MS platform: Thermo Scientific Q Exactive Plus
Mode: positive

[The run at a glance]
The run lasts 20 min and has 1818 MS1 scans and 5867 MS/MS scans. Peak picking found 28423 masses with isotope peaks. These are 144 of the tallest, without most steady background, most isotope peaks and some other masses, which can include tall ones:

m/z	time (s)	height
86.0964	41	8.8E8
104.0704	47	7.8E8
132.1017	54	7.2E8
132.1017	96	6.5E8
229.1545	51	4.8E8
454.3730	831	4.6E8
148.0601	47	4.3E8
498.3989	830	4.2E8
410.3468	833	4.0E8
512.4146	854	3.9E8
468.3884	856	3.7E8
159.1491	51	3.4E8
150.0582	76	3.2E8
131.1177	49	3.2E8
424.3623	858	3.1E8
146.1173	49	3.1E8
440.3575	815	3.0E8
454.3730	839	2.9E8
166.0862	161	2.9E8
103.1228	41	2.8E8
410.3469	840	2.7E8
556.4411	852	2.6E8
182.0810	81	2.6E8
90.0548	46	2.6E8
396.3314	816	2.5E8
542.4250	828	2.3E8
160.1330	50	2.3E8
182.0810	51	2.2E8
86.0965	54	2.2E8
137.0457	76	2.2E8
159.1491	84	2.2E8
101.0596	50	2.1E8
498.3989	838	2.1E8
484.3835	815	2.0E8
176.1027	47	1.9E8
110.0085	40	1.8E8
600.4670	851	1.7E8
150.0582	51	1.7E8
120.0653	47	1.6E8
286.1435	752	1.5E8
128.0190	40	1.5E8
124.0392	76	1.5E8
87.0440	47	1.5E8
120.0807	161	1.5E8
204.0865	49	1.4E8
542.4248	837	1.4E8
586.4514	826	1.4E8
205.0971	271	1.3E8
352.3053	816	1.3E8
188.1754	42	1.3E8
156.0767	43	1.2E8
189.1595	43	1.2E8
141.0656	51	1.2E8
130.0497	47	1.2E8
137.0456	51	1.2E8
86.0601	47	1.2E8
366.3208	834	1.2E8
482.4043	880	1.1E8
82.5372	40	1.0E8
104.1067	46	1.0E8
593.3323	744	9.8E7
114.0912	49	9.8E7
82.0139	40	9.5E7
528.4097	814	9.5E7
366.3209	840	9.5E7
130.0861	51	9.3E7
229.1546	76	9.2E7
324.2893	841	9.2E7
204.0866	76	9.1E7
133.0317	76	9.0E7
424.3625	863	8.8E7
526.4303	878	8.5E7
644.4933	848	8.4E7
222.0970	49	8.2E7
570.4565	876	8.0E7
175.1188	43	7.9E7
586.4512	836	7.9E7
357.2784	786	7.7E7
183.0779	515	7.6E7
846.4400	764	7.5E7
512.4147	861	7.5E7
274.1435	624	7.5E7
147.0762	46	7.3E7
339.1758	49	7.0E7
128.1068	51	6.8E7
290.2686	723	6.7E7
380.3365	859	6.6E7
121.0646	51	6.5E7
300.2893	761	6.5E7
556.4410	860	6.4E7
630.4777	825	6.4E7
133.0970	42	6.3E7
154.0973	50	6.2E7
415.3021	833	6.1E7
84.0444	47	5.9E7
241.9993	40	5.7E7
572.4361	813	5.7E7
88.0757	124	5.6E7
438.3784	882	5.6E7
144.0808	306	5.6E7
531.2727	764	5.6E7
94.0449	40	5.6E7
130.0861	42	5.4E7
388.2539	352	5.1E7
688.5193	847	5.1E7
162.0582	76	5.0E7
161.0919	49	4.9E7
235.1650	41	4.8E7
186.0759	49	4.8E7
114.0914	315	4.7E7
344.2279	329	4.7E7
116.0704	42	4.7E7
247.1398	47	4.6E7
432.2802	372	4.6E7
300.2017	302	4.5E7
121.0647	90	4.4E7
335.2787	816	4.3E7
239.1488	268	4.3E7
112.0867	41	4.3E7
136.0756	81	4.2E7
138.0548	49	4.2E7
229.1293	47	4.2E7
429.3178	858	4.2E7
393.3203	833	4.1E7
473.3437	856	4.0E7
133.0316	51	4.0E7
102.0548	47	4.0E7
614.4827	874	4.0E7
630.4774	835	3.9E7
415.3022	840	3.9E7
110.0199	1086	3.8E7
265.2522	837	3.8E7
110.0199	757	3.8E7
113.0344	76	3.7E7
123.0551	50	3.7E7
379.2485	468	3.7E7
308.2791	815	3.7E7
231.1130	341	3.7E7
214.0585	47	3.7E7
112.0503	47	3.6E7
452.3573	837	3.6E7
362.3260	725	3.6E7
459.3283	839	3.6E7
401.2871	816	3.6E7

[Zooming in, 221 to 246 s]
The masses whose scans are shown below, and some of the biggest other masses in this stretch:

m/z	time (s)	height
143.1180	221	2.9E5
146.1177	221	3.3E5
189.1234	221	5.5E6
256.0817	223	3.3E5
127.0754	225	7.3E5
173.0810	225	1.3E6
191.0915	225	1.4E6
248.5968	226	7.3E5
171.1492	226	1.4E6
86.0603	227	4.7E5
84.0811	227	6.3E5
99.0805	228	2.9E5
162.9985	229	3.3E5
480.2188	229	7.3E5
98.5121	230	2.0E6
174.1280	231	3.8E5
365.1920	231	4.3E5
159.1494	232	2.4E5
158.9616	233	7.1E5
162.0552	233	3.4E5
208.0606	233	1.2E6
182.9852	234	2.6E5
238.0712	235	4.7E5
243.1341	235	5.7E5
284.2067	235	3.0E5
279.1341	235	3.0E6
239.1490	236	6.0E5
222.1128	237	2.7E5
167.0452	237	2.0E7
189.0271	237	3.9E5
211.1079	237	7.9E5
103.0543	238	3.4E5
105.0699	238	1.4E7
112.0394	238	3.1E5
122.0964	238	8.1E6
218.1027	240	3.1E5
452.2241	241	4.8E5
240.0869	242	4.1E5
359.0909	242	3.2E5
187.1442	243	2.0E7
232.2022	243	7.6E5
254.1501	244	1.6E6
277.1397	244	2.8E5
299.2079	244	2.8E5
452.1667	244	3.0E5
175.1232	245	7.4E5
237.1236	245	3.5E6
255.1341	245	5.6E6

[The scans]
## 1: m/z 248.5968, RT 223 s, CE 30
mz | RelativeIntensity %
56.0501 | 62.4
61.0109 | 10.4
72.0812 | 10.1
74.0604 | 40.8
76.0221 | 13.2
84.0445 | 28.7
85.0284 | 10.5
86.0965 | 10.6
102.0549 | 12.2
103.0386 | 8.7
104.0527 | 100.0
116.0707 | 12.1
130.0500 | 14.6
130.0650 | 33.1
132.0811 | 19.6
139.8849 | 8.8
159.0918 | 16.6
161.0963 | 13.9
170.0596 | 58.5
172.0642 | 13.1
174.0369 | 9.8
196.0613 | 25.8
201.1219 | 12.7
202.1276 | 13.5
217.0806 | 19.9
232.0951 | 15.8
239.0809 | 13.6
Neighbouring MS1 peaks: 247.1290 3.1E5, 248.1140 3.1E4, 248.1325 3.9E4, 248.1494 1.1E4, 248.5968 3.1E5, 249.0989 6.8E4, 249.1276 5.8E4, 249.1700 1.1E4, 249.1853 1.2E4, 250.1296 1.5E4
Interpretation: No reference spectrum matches. No confident formula.

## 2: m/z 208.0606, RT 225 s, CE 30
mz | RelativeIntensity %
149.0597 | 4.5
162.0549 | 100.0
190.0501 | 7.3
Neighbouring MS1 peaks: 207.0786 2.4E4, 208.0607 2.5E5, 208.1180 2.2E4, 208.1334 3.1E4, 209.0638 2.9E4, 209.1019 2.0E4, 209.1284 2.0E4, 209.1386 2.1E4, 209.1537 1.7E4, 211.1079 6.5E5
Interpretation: Likely formula C10H9NO4 ([M+H]+, ion C10H10NO4+).
Annotated peaks:
- 190.0501 C10H8NO3+ loss of H2O
- 162.0549 C9H8NO2+ loss of CH2O2
- 149.0597 C9H9O2+ loss of CHNO2

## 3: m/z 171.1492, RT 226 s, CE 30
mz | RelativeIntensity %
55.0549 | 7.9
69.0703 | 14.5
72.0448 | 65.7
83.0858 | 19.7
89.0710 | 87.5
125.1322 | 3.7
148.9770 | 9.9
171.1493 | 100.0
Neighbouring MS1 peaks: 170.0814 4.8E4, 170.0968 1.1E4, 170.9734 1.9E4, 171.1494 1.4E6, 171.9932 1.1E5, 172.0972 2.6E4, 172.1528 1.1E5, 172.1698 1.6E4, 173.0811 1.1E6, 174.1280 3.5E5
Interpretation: Likely formula C9H18N2O ([M+H]+, ion C9H19N2O+).
Ranked candidates for C9H18N2O [M+H]+:
- 3-Cyclohexyl-1,1-dimethylurea, CN(C)C(=O)NC1CCCCC1 (0.28)
- something else (0.72)
Annotated peaks:
- 171.1493 precursor
- 89.0710 C3H9N2O+ loss of C6H10
- 83.0858 C6H11+ loss of C3H8N2O
- 72.0448 C3H6NO+ loss of C6H13N
- 69.0703 C5H9+
- 55.0549 C4H7+

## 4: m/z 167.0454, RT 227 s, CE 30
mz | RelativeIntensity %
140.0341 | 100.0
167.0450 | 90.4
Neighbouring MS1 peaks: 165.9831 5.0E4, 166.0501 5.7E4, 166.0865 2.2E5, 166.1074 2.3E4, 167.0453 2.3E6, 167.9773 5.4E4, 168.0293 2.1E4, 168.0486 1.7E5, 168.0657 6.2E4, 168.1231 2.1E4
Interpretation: Likely formula C7H6N2O3 ([M+H]+, ion C7H7N2O3+).
Ranked candidates for C7H6N2O3 [M+H]+:
- 2-carbamoylpyridine-4-carboxylic acid, NC(=O)c1cc(C(=O)O)ccn1 (0.09)
- 6-carbamoylpyridine-2-carboxylic acid, NC(=O)c1cccc(C(=O)O)n1 (0.06)
- something else (0.85)
Annotated peaks:
- 167.0450 precursor
- 140.0341 C6H6NO3+ loss of HCN

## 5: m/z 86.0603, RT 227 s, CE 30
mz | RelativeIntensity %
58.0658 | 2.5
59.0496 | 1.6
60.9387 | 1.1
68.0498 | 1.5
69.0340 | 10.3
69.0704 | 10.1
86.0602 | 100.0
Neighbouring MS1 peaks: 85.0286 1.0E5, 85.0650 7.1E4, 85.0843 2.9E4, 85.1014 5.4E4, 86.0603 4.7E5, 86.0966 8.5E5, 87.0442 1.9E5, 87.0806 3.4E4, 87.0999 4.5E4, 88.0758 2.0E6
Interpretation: Likely formula C4H7NO ([M+H]+, ion C4H8NO+). The spectrum may be mixed.
Ranked candidates:
- 2-Pyrrolidinone, OC1=NCCC1 as [M+H]+ (0.27)
- gamma-Aminobutyric acid, NCCCC(=O)O as [M+H-H2O]+ (0.03)
- something else (0.70)
Annotated peaks:
- 86.0602 precursor
- 69.0340 C4H5O+ loss of NH3
- 68.0498 C4H6N+ loss of H2O
- 59.0496 C3H7O+ loss of HCN
- 58.0658 C3H8N+ loss of CO

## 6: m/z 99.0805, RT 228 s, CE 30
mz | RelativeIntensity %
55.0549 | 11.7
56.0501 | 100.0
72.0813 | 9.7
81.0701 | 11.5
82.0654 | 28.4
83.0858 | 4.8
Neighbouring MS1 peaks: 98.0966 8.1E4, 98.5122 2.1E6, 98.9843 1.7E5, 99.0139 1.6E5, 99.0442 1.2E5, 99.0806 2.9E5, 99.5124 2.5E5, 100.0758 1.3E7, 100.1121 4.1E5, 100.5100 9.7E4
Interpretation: Ion formula C6H11O+; adduct and structure open. Some main peaks are unassigned, so the spectrum may be mixed. The spectrum may be mixed.

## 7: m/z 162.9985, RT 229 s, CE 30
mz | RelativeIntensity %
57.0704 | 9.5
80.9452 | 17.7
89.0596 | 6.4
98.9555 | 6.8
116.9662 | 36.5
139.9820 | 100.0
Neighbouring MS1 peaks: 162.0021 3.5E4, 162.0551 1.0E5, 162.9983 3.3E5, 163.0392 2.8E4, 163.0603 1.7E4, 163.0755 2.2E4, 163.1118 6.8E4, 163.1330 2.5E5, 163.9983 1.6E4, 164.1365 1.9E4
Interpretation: Likely inorganic or metal-containing ion. The spectrum may be mixed.

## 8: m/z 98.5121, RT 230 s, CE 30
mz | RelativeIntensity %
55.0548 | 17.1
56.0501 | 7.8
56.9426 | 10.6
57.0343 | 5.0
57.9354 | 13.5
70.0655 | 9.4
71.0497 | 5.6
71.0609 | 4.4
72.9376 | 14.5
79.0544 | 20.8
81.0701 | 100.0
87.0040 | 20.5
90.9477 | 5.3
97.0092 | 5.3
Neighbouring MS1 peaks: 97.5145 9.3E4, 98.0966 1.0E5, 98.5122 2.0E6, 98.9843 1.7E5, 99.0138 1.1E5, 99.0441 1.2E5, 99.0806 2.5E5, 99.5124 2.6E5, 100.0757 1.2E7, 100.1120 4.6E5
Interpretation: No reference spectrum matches. No confident formula.

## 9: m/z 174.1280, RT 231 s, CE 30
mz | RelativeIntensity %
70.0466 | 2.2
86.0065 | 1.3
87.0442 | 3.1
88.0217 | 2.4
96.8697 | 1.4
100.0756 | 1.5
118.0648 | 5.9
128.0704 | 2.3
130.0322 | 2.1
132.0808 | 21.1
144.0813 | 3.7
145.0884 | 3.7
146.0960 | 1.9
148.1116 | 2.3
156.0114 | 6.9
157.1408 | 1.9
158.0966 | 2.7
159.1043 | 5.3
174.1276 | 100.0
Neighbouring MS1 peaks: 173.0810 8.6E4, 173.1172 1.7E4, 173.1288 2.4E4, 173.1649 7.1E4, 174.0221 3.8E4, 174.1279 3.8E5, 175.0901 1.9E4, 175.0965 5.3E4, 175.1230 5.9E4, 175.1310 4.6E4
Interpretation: [M+H]+ of C12H15N; best candidate, uncertain: 2,2,4-Trimethyl-1,2-dihydroquinoline, CC1=CC(C)(C)Nc2ccccc21. Likely class: Quinolines and derivatives.
Ranked candidates for C12H15N [M+H]+:
- 2,2,4-Trimethyl-1,2-dihydroquinoline, CC1=CC(C)(C)Nc2ccccc21 (0.63)
- something else (0.37)
Annotated peaks:
- 174.1276 precursor
- 159.1043 C11H13N+•
- 158.0966 C11H12N+ loss of CH4
- 148.1116 C10H14N+ loss of C2H2
- 146.0960 C10H12N+ loss of C2H4
- 145.0884 C10H11N+•
- 144.0813 C10H10N+ loss of C2H6
- 132.0808 C9H10N+ loss of C3H6
- 118.0648 C8H8N+ loss of C4H8

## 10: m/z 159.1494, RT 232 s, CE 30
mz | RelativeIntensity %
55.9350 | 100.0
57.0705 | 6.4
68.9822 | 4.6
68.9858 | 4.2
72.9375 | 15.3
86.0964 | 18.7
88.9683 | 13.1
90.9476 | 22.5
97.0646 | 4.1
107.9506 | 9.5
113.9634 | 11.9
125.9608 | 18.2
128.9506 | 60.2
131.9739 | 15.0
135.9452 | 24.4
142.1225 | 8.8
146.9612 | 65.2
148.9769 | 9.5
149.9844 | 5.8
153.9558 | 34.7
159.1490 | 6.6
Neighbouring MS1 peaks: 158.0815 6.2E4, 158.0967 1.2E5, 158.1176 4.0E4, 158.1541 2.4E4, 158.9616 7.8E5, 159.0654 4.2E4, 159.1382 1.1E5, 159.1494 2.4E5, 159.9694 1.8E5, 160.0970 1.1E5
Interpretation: Likely C3:0 Cadaverine, CCC(=O)NCCCCCN (C8H18N2O, [M+H]+). Some main peaks are unassigned, so the spectrum may be mixed. The spectrum may be mixed.

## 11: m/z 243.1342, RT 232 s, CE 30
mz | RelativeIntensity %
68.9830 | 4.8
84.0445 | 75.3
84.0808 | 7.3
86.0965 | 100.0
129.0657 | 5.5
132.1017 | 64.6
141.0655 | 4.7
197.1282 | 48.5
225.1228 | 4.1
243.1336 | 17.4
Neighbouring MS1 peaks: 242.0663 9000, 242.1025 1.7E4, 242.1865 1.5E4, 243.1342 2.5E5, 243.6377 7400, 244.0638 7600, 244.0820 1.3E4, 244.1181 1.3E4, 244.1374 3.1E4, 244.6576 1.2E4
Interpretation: Likely formula C11H18N2O4 ([M+H]+, ion C11H19N2O4+). Likely class: Carboxylic acids and derivatives.
Ranked candidates for C11H18N2O4 [M+H]+:
- 3-(5-butan-2-yl-3,6-dioxopiperazin-2-yl)propanoic acid, CCC(C)C1NC(=O)C(CCC(=O)O)NC1=O (0.05)
- PyroglutamylIsoleucine, CCC(C)C(NC(=O)C1CCC(=O)N1)C(=O)O (0.05)
- Pyroglutamylleucine, CC(C)CC(NC(=O)C1CCC(=O)N1)C(=O)O (0.05)
- something else (0.85)
Annotated peaks:
- 243.1336 precursor
- 225.1228 C11H17N2O3+ loss of H2O
- 197.1282 C10H17N2O2+ loss of CH2O2
- 141.0655 C6H9N2O2+
- 132.1017 C6H14NO2+
- 129.0657 C5H9N2O2+
- 86.0965 C5H12N+
- 84.0808 C5H10N+
- 84.0445 C4H6NO+

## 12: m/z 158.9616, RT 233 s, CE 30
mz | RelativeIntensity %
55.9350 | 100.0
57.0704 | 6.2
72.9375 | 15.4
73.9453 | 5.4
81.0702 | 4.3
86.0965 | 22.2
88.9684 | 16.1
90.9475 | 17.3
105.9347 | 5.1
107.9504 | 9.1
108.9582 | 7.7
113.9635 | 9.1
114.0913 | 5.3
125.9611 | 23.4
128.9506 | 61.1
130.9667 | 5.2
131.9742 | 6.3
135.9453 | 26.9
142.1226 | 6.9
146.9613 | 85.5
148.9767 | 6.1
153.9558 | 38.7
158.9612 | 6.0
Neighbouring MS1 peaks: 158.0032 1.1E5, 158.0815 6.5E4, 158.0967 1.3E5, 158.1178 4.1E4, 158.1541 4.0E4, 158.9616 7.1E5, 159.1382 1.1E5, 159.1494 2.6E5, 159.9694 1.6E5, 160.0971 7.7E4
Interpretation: Likely salt cluster ion.

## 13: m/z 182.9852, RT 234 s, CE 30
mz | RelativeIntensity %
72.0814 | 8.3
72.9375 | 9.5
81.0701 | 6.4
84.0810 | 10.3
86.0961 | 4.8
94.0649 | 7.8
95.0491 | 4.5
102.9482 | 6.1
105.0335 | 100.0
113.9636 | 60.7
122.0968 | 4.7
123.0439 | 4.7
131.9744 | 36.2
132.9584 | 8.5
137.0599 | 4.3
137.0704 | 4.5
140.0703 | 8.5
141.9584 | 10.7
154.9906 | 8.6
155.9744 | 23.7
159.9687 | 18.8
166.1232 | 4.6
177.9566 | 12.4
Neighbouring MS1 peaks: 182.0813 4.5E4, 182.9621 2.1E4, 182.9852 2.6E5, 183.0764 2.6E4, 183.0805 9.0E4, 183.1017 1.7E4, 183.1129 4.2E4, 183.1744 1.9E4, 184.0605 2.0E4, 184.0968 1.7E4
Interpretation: Likely inorganic or metal-containing ion.

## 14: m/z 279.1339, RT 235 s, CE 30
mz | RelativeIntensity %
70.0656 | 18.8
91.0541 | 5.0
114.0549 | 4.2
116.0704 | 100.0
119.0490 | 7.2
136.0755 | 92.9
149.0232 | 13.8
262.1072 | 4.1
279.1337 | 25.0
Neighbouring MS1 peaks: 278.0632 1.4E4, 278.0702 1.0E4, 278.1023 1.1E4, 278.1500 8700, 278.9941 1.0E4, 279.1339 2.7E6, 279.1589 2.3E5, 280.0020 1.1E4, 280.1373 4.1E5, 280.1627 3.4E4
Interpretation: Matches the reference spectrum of tyrosyl-proline. Formula C14H18N2O4, ion [M+H]+, structure NC(Cc1ccc(O)cc1)C(=O)N1CCCC1C(=O)O. (Organic acids and derivatives > Carboxylic acids and derivatives).
Annotated peaks:
- 279.1337 precursor
- 262.1072 C14H16NO4+ loss of NH3
- 149.0232 C8H5O3+
- 136.0755 C8H10NO+ tyrosine immonium
- 119.0490 C8H7O+
- 116.0704 C5H10NO2+ from *N1CCCC1C(=O)O
- 114.0549 C5H8NO2+ from *N1CCCC1C(=O)O
- 91.0541 C7H7+ benzyl/tropylium
- 70.0656 C4H8N+ pyrrolinium (proline/pyrrolidine immonium)

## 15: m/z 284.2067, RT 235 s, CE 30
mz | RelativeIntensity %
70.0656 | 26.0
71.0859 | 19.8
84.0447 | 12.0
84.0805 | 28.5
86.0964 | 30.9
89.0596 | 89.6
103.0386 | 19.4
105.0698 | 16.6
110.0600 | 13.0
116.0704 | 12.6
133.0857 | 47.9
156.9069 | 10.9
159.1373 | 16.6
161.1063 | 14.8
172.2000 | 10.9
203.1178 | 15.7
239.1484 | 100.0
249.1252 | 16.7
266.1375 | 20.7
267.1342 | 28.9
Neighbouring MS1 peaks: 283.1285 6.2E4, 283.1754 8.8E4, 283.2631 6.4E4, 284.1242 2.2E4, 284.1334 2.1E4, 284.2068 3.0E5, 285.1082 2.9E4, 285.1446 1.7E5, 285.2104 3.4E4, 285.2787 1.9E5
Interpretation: Ion formula C12H30NO6+; adduct and structure open. Likely class: Organooxygen compounds. A better scan would help confirm this.
Annotated peaks:
- 239.1484 C10H23O6+ loss of C2H7N
- 159.1373 C9H19O2+
- 133.0857 C6H13O3+
- 105.0698 C8H9+
- 103.0386 C4H7O3+
- 89.0596 C4H9O2+
- 71.0859 C5H11+

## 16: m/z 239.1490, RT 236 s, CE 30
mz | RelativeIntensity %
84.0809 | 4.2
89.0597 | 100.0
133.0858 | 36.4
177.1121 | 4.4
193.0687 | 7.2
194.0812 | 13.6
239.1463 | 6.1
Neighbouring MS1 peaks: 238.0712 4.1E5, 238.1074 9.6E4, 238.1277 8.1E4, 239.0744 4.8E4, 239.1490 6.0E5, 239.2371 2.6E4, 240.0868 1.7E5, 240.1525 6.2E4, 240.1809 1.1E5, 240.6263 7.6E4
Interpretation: [M+H]+ of C10H22O6; best candidate, uncertain: pentaethylene glycol, OCCOCCOCCOCCOCCO.
Ranked candidates for C10H22O6 [M+H]+:
- pentaethylene glycol, OCCOCCOCCOCCOCCO (0.51)
- something else (0.49)
Annotated peaks:
- 239.1463 precursor
- 177.1121 C8H17O4+ loss of C2H6O2
- 133.0858 C6H13O3+
- 89.0597 C4H9O2+

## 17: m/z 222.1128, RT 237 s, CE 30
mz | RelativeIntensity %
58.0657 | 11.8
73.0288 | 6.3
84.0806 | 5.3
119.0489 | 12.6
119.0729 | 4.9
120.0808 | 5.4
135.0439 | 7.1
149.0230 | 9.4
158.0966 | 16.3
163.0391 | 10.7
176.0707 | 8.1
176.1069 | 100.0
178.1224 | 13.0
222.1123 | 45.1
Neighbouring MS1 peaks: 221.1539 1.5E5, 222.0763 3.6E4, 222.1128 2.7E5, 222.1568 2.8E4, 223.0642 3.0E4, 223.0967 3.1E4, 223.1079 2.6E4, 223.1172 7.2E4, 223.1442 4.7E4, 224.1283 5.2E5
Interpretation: Likely formula C12H15NO3 ([M+H]+, ion C12H16NO3+).
Annotated peaks:
- 222.1123 precursor
- 178.1224 C11H16NO+ loss of CO2
- 176.1069 C11H14NO+ loss of CH2O2
- 176.0707 C10H10NO2+ loss of C2H6O
- 163.0391 C9H7O3+ loss of C3H9N
- 158.0966 C11H12N+ loss of CH2O2 + H2O
- 149.0230 C8H5O3+ loss of C4H11N
- 135.0439 C8H7O2+ loss of C4H9NO
- 120.0808 C8H10N+
- 119.0489 C8H7O+
- 84.0806 C5H10N+
- 73.0288 C3H5O2+
- 58.0657 C3H8N+

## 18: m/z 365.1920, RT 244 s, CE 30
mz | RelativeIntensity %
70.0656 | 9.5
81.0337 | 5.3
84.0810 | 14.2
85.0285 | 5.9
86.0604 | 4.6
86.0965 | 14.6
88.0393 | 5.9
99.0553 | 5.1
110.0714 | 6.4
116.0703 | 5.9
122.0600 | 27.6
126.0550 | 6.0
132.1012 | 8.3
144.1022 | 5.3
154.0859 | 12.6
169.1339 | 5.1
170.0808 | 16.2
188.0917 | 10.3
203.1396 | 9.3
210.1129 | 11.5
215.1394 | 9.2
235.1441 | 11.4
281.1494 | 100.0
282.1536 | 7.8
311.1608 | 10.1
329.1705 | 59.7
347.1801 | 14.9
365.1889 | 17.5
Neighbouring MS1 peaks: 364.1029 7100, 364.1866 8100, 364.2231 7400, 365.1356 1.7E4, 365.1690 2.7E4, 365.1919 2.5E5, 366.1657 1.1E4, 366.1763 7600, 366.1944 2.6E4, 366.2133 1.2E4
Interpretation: Likely formula C15H28N2O8 ([M+H]+, ion C15H29N2O8+). Likely class: Carboxylic acids and derivatives.
Annotated peaks:
- 365.1889 precursor
- 347.1801 C15H27N2O7+ loss of H2O
- 329.1705 C15H25N2O6+ loss of 2 H2O
- 311.1608 C15H23N2O5+ loss of 3 H2O
- 281.1494 C14H21N2O4+
- 235.1441 C13H19N2O2+
- 215.1394 C10H19N2O3+
- 203.1396 C9H19N2O3+
- 188.0917 C8H14NO4+
- 170.0808 C8H12NO3+
- 169.1339 C9H17N2O+
- 154.0859 C8H12NO2+
- 144.1022 C7H14NO2+
- 132.1012 C6H14NO2+
- 126.0550 C6H8NO2+
- 122.0600 C7H8NO+
- 116.0703 C5H10NO2+
- 99.0553 C4H7N2O+
- 88.0393 C3H6NO2+
- 86.0965 C5H12N+
- 86.0604 C4H8NO+
- 85.0285 C4H5O2+
- 84.0810 C5H10N+
- 81.0337 C5H5O+
- 70.0656 C4H8N+

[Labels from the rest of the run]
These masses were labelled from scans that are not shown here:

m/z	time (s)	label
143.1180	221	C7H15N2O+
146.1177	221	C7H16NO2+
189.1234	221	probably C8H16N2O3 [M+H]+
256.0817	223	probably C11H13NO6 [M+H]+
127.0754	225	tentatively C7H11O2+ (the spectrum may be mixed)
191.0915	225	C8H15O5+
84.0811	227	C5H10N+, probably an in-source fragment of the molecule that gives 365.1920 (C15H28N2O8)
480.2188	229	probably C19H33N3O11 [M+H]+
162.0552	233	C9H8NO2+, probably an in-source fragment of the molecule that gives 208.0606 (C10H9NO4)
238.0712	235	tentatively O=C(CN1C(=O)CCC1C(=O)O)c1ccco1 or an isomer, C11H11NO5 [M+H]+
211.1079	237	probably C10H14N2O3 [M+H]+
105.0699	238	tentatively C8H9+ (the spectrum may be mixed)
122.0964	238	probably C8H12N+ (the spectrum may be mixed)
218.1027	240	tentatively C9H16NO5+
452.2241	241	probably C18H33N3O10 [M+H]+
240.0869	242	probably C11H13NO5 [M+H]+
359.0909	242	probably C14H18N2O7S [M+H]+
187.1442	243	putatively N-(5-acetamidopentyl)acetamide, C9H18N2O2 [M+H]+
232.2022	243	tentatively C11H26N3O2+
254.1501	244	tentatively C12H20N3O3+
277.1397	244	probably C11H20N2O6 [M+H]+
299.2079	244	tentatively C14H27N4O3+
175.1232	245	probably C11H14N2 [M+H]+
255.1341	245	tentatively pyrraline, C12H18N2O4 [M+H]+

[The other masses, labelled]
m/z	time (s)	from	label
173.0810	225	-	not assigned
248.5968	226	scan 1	not assigned
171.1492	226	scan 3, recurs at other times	probably C9H18N2O [M+H]+ (perhaps background, or a peak's tail)
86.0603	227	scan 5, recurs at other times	probably C4H7NO [M+H]+ (the spectrum may be mixed) (perhaps background, or a peak's tail)
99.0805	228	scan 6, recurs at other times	probably C6H11O+ (the spectrum may be mixed) (perhaps background, or a peak's tail)
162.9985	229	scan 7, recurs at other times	probably an inorganic or metal-containing ion (perhaps background, or a peak's tail)
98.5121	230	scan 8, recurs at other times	not assigned (perhaps background, or a peak's tail)
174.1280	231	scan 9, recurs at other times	tentatively 2,2,4-Trimethyl-1,2-dihydroquinoline, C12H15N [M+H]+, usually a lab contaminant (perhaps background, or a peak's tail)
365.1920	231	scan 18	probably C15H28N2O8 [M+H]+
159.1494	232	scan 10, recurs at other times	likely C3:0 Cadaverine, C8H18N2O [M+H]+ (the spectrum may be mixed) (perhaps background, or a peak's tail)
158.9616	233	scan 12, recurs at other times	probably a salt cluster ion (perhaps background, or a peak's tail)
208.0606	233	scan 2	probably C10H9NO4 [M+H]+
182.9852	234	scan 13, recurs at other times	probably an inorganic or metal-containing ion (perhaps background, or a peak's tail)
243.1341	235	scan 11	probably C11H18N2O4 [M+H]+
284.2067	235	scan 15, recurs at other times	probably C12H30NO6+ (perhaps background, or a peak's tail)
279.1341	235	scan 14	putatively tyrosyl-proline, C14H18N2O4 [M+H]+
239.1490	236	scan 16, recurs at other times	tentatively pentaethylene glycol, C10H22O6 [M+H]+, usually a lab contaminant (perhaps background, or a peak's tail)
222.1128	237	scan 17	probably C12H15NO3 [M+H]+
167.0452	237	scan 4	probably C7H6N2O3 [M+H]+
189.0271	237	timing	probably [M+Na]+ of the molecule that gives 167.0452 (C7H6N2O3)
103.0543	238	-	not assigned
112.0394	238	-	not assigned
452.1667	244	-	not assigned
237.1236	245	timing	probably [M+H-H2O]+ of the molecule that gives 255.1341 (tentatively pyrraline)

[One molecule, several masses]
- At 231 s, 2 masses probably come from one molecule, C15H28N2O8: 365.1920 [M+H]+ and 84.0811 fragment.
- At 233 s, 2 masses probably come from one molecule, C10H9NO4: 208.0606 [M+H]+ and 162.0552 fragment.
- At 237 s, 2 masses probably come from one molecule, C7H6N2O3: 167.0452 [M+H]+ and 189.0271 [M+Na]+.
- At 245 s, 2 masses probably come from one molecule, tentatively pyrraline (C12H18N2O4): 255.1341 [M+H]+ and 237.1236 [M+H-H2O]+.